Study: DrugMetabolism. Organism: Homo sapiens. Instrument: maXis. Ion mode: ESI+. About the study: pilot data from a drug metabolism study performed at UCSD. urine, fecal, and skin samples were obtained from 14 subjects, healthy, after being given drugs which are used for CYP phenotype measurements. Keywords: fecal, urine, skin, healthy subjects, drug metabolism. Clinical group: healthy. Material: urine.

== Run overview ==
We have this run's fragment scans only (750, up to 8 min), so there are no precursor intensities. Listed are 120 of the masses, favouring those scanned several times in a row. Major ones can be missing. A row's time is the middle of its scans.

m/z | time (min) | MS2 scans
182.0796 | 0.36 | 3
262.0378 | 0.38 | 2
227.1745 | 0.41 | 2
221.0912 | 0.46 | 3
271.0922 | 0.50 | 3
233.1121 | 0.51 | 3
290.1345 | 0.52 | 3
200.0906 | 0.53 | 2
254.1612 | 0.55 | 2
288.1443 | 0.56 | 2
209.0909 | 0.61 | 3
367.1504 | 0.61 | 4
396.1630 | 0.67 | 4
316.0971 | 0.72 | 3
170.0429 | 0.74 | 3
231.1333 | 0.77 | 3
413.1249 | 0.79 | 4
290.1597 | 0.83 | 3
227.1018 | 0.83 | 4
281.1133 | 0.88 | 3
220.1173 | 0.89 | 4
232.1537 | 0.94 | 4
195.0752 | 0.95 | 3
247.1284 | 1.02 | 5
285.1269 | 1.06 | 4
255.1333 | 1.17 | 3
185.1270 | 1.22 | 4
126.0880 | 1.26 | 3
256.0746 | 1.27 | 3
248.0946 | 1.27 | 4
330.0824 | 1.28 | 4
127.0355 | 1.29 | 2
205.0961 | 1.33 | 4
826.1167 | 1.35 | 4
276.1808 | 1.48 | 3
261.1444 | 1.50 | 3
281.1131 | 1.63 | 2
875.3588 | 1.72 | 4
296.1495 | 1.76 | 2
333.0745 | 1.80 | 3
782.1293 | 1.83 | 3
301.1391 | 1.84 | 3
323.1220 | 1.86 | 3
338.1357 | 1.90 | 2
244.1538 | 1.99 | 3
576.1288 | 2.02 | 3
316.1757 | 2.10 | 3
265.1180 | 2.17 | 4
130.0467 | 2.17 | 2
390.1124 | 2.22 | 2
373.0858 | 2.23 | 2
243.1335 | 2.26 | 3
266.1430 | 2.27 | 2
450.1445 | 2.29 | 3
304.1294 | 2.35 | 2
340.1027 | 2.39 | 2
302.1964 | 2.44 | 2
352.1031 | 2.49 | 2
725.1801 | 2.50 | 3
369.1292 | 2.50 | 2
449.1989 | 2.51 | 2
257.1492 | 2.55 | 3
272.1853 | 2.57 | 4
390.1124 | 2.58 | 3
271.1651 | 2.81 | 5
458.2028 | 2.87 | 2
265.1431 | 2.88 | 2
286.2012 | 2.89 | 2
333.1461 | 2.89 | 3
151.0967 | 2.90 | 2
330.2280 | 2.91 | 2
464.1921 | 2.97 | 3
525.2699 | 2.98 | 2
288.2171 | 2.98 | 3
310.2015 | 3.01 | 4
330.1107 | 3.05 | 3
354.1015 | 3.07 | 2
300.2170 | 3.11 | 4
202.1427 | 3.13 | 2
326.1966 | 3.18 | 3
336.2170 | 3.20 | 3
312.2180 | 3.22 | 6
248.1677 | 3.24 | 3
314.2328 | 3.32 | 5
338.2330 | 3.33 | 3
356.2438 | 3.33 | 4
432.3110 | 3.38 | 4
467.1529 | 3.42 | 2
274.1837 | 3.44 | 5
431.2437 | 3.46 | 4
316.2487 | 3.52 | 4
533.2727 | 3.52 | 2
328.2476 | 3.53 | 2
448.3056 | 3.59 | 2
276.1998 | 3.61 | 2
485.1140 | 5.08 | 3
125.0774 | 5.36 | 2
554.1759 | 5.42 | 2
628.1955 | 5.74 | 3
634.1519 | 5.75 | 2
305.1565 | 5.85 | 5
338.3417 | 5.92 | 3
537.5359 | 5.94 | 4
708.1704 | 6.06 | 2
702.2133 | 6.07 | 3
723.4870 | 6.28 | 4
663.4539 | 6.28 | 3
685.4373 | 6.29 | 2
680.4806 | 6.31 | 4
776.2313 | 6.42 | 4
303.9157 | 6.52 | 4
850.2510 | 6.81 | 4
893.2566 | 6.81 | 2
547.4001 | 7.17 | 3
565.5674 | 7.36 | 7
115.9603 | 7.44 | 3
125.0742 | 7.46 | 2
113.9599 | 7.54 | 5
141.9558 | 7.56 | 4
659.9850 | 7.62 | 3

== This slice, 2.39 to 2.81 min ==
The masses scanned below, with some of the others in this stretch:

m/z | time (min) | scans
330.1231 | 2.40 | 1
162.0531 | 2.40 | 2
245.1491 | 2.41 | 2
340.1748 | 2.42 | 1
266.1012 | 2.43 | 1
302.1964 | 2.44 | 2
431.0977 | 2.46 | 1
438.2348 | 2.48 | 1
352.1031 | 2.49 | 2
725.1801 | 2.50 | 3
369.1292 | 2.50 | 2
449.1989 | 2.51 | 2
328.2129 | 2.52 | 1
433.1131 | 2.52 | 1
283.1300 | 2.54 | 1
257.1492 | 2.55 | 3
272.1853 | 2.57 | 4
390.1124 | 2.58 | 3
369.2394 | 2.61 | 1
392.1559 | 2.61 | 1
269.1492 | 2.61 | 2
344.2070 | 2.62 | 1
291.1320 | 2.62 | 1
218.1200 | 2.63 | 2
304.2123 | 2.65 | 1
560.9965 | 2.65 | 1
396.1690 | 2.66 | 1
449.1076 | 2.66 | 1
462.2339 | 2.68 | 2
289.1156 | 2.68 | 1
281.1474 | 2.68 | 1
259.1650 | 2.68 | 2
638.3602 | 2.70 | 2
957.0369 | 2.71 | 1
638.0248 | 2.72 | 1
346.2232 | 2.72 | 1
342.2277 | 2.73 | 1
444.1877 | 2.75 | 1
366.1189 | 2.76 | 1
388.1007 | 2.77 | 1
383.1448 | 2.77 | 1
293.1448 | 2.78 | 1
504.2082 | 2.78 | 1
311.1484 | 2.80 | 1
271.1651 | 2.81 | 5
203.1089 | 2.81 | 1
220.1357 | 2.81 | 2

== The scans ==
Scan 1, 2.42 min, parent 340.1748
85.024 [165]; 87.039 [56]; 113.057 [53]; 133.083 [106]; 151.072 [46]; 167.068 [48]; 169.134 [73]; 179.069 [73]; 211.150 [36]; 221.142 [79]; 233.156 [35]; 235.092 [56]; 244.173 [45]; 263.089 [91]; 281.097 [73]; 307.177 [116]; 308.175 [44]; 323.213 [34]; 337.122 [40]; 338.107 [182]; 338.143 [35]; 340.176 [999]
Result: Ion formula probably C17H26NO6+. This scan alone may not settle the call.

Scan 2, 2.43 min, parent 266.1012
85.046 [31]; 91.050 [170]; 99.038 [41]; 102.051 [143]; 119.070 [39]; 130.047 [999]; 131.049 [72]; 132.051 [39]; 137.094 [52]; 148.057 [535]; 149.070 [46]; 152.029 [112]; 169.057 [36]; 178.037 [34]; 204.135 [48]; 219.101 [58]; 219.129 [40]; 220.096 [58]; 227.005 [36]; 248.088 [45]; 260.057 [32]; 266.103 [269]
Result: Composition C13H16NO5+; not identified further. This scan alone may not settle the call. Much of the strong signal is not assigned to this ion.

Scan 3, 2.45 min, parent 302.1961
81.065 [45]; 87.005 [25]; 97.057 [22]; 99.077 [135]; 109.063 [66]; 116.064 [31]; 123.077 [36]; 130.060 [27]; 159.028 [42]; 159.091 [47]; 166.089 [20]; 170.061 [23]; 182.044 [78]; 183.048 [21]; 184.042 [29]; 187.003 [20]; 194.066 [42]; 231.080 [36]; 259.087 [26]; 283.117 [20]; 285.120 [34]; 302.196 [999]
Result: Composition C15H28NO5+; not identified further. This scan alone may not settle the call.

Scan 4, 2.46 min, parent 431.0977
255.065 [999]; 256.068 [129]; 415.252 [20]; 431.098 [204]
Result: Likely formula C21H18O10 ([M+H]+, ion C21H19O10+). Confidence 0.84. Class: Isoflavonoids.
Peaks:
- 255.065: C15H11O4+
- 431.098: C21H19O10+ precursor
Candidates for C21H18O10 [M+H]+, with the chance of each:
- 0.49 daidzein-7-o-glucuronide, O=C(O)C1OC(Oc2ccc3c(=O)c(-c4ccc(O)cc4)coc3c2)C(O)C(O)C1O
- 0.06 Daidzein 4'-O-glucuronide, O=C(O)C1OC(Oc2ccc(-c3coc4cc(O)ccc4c3=O)cc2)C(O)C(O)C1O
- 0.45 not listed

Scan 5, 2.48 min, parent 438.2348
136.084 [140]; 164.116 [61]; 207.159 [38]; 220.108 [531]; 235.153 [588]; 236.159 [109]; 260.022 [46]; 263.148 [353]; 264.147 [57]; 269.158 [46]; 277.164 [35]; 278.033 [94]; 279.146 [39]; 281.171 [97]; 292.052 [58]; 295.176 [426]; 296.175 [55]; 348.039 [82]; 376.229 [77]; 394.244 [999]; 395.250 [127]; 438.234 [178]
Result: Likely formula C20H31N5O6 ([M+H]+, ion C20H32N5O6+). Confidence 0.81. Class: Carboxylic acids and derivatives. This scan alone may not settle the call.
Peaks:
- 220.108: C11H14N3O2+
- 269.158: C12H21N4O3+
- 296.175: C18H22N3O+
- 394.244: C19H32N5O4+
- 438.234: C20H32N5O6+ precursor

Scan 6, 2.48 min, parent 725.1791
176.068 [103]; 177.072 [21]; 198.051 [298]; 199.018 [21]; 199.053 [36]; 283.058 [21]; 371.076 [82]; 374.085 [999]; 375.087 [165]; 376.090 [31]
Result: Ion formula probably C32H34N2NaO16+. Confidence 0.84.
Peaks:
- 198.051: C10H9NNaO2+

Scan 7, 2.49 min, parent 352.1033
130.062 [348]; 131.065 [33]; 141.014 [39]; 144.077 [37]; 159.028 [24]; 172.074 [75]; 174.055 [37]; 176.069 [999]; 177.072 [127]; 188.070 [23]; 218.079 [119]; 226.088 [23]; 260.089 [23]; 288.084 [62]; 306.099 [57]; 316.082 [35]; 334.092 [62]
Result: Likely formula C16H17NO8 ([M+H]+, ion C16H18NO8+). Confidence 0.96.
Peaks:
- 172.074: C11H10NO+
- 176.069: C10H10NO2+
- 218.079: C12H12NO3+
- 288.084: C15H14NO5+
- 306.099: C15H16NO6+
- 334.092: C16H16NO7+
Candidates for C16H17NO8 [M+H]+, with the chance of each:
- 0.19 O=C(O)Cc1cn(C2OC(C(=O)O)C(O)C(O)C2O)c2ccccc12 (in silico)
- 0.04 Indolylacetylglucuronide, O=C(Cc1c[nH]c2ccccc12)OC1OC(C(=O)O)C(O)C(O)C1O
- 0.77 not listed

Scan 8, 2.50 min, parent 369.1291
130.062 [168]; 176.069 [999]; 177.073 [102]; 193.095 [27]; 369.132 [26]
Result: Comes out with scan 7, and the two masses fit one molecule, C16H17NO8, as [M+H]+ there and [M+NH4]+ here. The ion is then C16H21N2O8+.
Peaks:
- 176.069: C10H10NO2+
- 369.132: C16H21N2O8+ precursor
Candidates for C16H17NO8 [M+NH4]+, with the chance of each:
- 0.23 Indolylacetylglucuronide, O=C(Cc1c[nH]c2ccccc12)OC1OC(C(=O)O)C(O)C(O)C1O
- 0.06 O=C(O)Cc1cn(C2OC(C(=O)O)C(O)C(O)C2O)c2ccccc12 (in silico)
- 0.71 not listed

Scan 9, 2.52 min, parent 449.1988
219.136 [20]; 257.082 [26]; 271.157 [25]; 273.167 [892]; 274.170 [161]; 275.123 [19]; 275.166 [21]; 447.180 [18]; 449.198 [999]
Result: Likely formula C18H34O11 ([M+Na]+, ion C18H34NaO11+). Confidence 0.76.
Peaks:
- 273.167: C12H26NaO5+
- 449.198: C18H34NaO11+ precursor

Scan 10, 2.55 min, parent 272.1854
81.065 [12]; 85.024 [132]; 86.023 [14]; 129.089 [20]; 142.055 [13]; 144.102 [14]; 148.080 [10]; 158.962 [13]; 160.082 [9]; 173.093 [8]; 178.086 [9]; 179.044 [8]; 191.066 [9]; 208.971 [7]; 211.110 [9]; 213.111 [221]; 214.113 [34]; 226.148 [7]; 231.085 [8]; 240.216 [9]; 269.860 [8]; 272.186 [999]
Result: Composition C14H26NO4+; not identified further. Confidence 0.92. Class: Fatty Acyls.
Peaks:
- 86.023: C3H4NO2+
- 144.102: C7H14NO2+
- 213.111: C11H17O4+
- 272.186: C14H26NO4+ precursor

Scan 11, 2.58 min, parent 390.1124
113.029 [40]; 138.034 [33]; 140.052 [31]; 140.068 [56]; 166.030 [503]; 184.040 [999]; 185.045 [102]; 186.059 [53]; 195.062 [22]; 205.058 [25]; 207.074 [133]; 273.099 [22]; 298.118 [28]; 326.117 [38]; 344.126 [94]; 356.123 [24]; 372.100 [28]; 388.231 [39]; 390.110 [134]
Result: Level 3: C18H19N3O5S | [M+H]+ | cefprozil or isomer | CC=CC1=C(C(=O)O)N2C(=O)C(NC(=O)C(N)c3ccc(O)cc3)C2SC1. (Organoheterocyclic compounds > Lactams).
Peaks:
- 140.068: C7H10NO2+
- 166.030: C8H8NOS+
- 186.059: C8H12NO2S+
- 207.074: C10H11N2O3+
- 344.126: C17H18N3O5+
- 390.110: C18H20N3O5S+ precursor

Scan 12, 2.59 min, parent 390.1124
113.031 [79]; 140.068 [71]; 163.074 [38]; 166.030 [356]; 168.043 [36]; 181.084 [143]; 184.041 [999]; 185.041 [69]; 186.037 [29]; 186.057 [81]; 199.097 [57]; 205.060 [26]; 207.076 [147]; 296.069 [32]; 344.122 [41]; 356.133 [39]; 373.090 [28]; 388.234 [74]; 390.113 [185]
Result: Formula C18H19N3O5S, ion [M+H]+. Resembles cefprozil (CC=CC1=C(C(=O)O)N2C(=O)C(NC(=O)C(N)c3ccc(O)cc3)C2SC1) but not peak for peak; possibly an isomer. Compound class: Organoheterocyclic compounds > Lactams.
Peaks:
- 140.068: C7H10NO2+
- 166.030: C8H8NOS+
- 184.041: C8H10NO2S+
- 186.057: C8H12NO2S+
- 207.076: C10H11N2O3+
- 296.069: C12H14N3O4S+
- 344.122: C17H18N3O5+
- 390.113: C18H20N3O5S+ precursor

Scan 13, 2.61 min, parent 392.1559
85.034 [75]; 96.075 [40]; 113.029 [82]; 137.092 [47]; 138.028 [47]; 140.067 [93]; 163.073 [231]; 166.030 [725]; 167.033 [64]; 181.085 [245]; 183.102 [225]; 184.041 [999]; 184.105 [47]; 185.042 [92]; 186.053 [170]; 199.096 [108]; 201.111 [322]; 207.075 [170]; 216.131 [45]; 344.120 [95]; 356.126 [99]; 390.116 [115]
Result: Composition C16H26NO10+; not identified further. This scan alone may not settle the call.

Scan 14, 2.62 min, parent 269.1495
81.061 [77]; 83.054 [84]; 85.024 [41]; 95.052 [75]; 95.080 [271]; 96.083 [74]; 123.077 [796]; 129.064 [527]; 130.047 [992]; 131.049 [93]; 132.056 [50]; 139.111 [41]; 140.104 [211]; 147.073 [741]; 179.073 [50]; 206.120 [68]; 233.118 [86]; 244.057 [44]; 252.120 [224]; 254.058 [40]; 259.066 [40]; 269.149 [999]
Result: Composition C13H21N2O4+; not identified further. This scan alone may not settle the call.

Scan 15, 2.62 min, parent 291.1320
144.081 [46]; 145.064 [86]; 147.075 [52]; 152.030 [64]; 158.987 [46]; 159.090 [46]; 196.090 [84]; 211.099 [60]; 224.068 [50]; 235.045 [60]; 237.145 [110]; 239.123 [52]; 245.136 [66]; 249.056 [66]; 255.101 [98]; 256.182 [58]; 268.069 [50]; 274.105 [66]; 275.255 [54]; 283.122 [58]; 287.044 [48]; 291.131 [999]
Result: Composition C13H20N2NaO4+; not identified further. Another ion of the same compound would help confirm this.

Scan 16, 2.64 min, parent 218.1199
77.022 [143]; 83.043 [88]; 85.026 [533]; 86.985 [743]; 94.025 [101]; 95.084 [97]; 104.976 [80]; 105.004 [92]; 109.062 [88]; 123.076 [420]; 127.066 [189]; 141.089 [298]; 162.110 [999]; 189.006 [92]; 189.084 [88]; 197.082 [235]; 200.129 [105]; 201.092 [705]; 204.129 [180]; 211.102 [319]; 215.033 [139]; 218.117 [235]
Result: Ion formula probably C10H20NO2S+. This scan alone may not settle the call. Much of the strong signal is not assigned to this ion.

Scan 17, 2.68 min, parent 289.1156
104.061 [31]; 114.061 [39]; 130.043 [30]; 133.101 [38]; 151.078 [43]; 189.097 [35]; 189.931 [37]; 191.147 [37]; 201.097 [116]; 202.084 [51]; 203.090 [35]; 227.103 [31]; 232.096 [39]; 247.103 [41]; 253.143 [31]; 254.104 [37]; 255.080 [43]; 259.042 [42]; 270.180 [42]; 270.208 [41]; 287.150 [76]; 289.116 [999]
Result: Neutral losses: C2H2O to 247.103. Low-mass fragments fit 133.101 C10H13+. No confident formula. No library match.

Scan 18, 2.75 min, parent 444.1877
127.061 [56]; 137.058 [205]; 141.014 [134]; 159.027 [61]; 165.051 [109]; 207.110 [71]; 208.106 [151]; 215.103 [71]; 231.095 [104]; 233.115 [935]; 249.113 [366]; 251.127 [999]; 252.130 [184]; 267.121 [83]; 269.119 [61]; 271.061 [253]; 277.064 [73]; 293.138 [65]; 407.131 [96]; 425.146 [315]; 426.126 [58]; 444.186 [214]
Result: Likely formula C20H26O10 ([M+NH4]+, ion C20H30NO10+). This scan alone may not settle the call. Confidence 0.88.
Peaks:
- 137.058: C8H9O2+
- 159.027: C6H7O5+
- 233.115: C14H17O3+
- 249.113: C14H17O4+
- 251.127: C14H19O4+
- 267.121: C14H19O5+
- 269.119: C10H21O8+
- 293.138: C16H21O5+
- 444.186: C20H30NO10+ precursor
Candidates for C20H26O10 [M+NH4]+, with the chance of each:
- 0.11 delta-CEHC glucuronide, Cc1cc(OC2OC(C(=O)O)C(O)C(O)C2O)cc2c1OC(C)(CCC(=O)O)CC2
- 0.89 not listed

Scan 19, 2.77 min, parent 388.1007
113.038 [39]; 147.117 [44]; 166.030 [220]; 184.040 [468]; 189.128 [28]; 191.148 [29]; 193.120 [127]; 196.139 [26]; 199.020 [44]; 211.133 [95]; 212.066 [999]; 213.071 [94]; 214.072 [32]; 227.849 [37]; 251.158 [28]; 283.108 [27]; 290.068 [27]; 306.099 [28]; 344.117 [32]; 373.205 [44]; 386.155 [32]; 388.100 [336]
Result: Likely formula C17H19NO8 ([M+Na]+, ion C17H19NNaO8+). Another ion of the same compound would help confirm this. Confidence 0.93.
Peaks:
- 147.117: C11H15+
- 184.040: C11H6NO2+
- 199.020: C6H8NaO6+
- 212.066: C11H11NNaO2+
- 388.100: C17H19NNaO8+ precursor

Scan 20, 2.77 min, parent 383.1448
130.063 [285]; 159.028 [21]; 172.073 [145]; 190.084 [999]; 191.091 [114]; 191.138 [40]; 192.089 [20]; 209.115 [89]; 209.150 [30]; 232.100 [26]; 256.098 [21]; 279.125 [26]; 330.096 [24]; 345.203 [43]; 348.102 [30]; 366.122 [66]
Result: Elutes with scan 19, and together they fit one molecule, C17H19NO8, as [M+Na]+ there and [M+NH4]+ here. Without that clue: Candidate ion formulas, none certain: C17H23N2O8+ 0.59. If right, neutral C17H22N2O8, [M+H]+. Under C17H23N2O8+: fragment formulas: 209.115 C12H17O3+, 191.091 C8H15O5+, 190.084 C11H12NO2+. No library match.

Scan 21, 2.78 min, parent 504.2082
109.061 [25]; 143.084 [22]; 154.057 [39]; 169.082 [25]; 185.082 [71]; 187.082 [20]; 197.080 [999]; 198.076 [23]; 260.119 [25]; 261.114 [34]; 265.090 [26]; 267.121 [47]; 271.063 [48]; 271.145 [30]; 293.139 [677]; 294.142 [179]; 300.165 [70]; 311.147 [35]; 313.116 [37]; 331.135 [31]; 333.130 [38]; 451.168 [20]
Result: Likely formula C22H30O12 ([M+NH4]+, ion C22H34NO12+). Confidence 0.92.
Peaks:
- 197.080: C10H13O4+
- 267.121: C14H19O5+
- 271.063: C8H15O10+
- 293.139: C16H21O5+
- 300.165: C11H26NO8+

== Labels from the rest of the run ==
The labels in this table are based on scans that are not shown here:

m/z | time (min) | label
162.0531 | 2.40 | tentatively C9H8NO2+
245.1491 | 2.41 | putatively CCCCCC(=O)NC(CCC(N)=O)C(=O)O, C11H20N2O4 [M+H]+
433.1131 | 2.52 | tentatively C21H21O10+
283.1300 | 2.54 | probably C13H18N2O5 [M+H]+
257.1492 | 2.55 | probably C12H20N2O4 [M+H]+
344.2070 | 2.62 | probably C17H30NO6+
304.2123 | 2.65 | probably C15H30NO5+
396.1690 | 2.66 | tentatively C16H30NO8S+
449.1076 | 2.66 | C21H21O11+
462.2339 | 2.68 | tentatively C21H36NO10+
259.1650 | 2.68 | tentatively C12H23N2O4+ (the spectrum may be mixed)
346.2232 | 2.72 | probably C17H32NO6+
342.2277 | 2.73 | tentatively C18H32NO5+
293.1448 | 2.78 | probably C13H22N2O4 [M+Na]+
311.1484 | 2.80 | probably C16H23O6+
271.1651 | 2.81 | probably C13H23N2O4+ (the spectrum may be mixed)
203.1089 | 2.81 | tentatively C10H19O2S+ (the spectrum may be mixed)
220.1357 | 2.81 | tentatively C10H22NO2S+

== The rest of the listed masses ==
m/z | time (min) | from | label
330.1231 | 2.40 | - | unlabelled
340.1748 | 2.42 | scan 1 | tentatively C17H26NO6+
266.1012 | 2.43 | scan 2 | probably C13H16NO5+ (the spectrum may be mixed)
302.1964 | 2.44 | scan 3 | probably C15H28NO5+
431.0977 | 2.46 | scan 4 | probably C21H18O10 [M+H]+
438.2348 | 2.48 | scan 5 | probably C20H31N5O6 [M+H]+
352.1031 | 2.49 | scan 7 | probably C16H17NO8 [M+H]+
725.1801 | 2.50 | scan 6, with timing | probably [2M+Na]+ of the molecule that gives 352.1031 (C16H17NO8)
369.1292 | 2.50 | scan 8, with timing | probably [M+NH4]+ of the molecule that gives 352.1031 (C16H17NO8)
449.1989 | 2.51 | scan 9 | probably C18H34O11 [M+Na]+
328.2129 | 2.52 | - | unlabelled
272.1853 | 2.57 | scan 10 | C14H26NO4+
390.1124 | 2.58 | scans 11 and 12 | tentatively cefprozil or an isomer, C18H19N3O5S [M+H]+
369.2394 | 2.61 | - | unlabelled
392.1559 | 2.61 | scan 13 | probably C16H26NO10+
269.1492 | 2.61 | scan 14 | probably C13H21N2O4+
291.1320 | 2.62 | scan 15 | probably C13H20N2NaO4+
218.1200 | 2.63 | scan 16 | tentatively C10H20NO2S+ (the spectrum may be mixed)
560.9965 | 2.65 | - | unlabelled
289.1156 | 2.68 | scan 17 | unlabelled
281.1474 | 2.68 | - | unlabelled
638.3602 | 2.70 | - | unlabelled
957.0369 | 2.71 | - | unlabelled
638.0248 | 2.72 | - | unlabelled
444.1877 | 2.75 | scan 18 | probably C20H26O10 [M+NH4]+
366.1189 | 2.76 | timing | probably [M+H]+ of the molecule that gives 388.1007 (C17H19NO8)
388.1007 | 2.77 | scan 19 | probably C17H19NO8 [M+Na]+
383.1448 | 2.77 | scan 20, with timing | probably [M+NH4]+ of the molecule that gives 388.1007 (C17H19NO8)
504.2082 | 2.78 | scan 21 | probably C22H30O12 [M+NH4]+

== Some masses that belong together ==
- At 2.49 min, 3 masses probably come from one molecule, C16H17NO8: 352.1031 [M+H]+, 369.1292 [M+NH4]+ and 725.1801 [2M+Na]+.
- At 2.77 min, 3 masses probably come from one molecule, C17H19NO8: 388.1007 [M+Na]+, 366.1189 [M+H]+ and 383.1448 [M+NH4]+.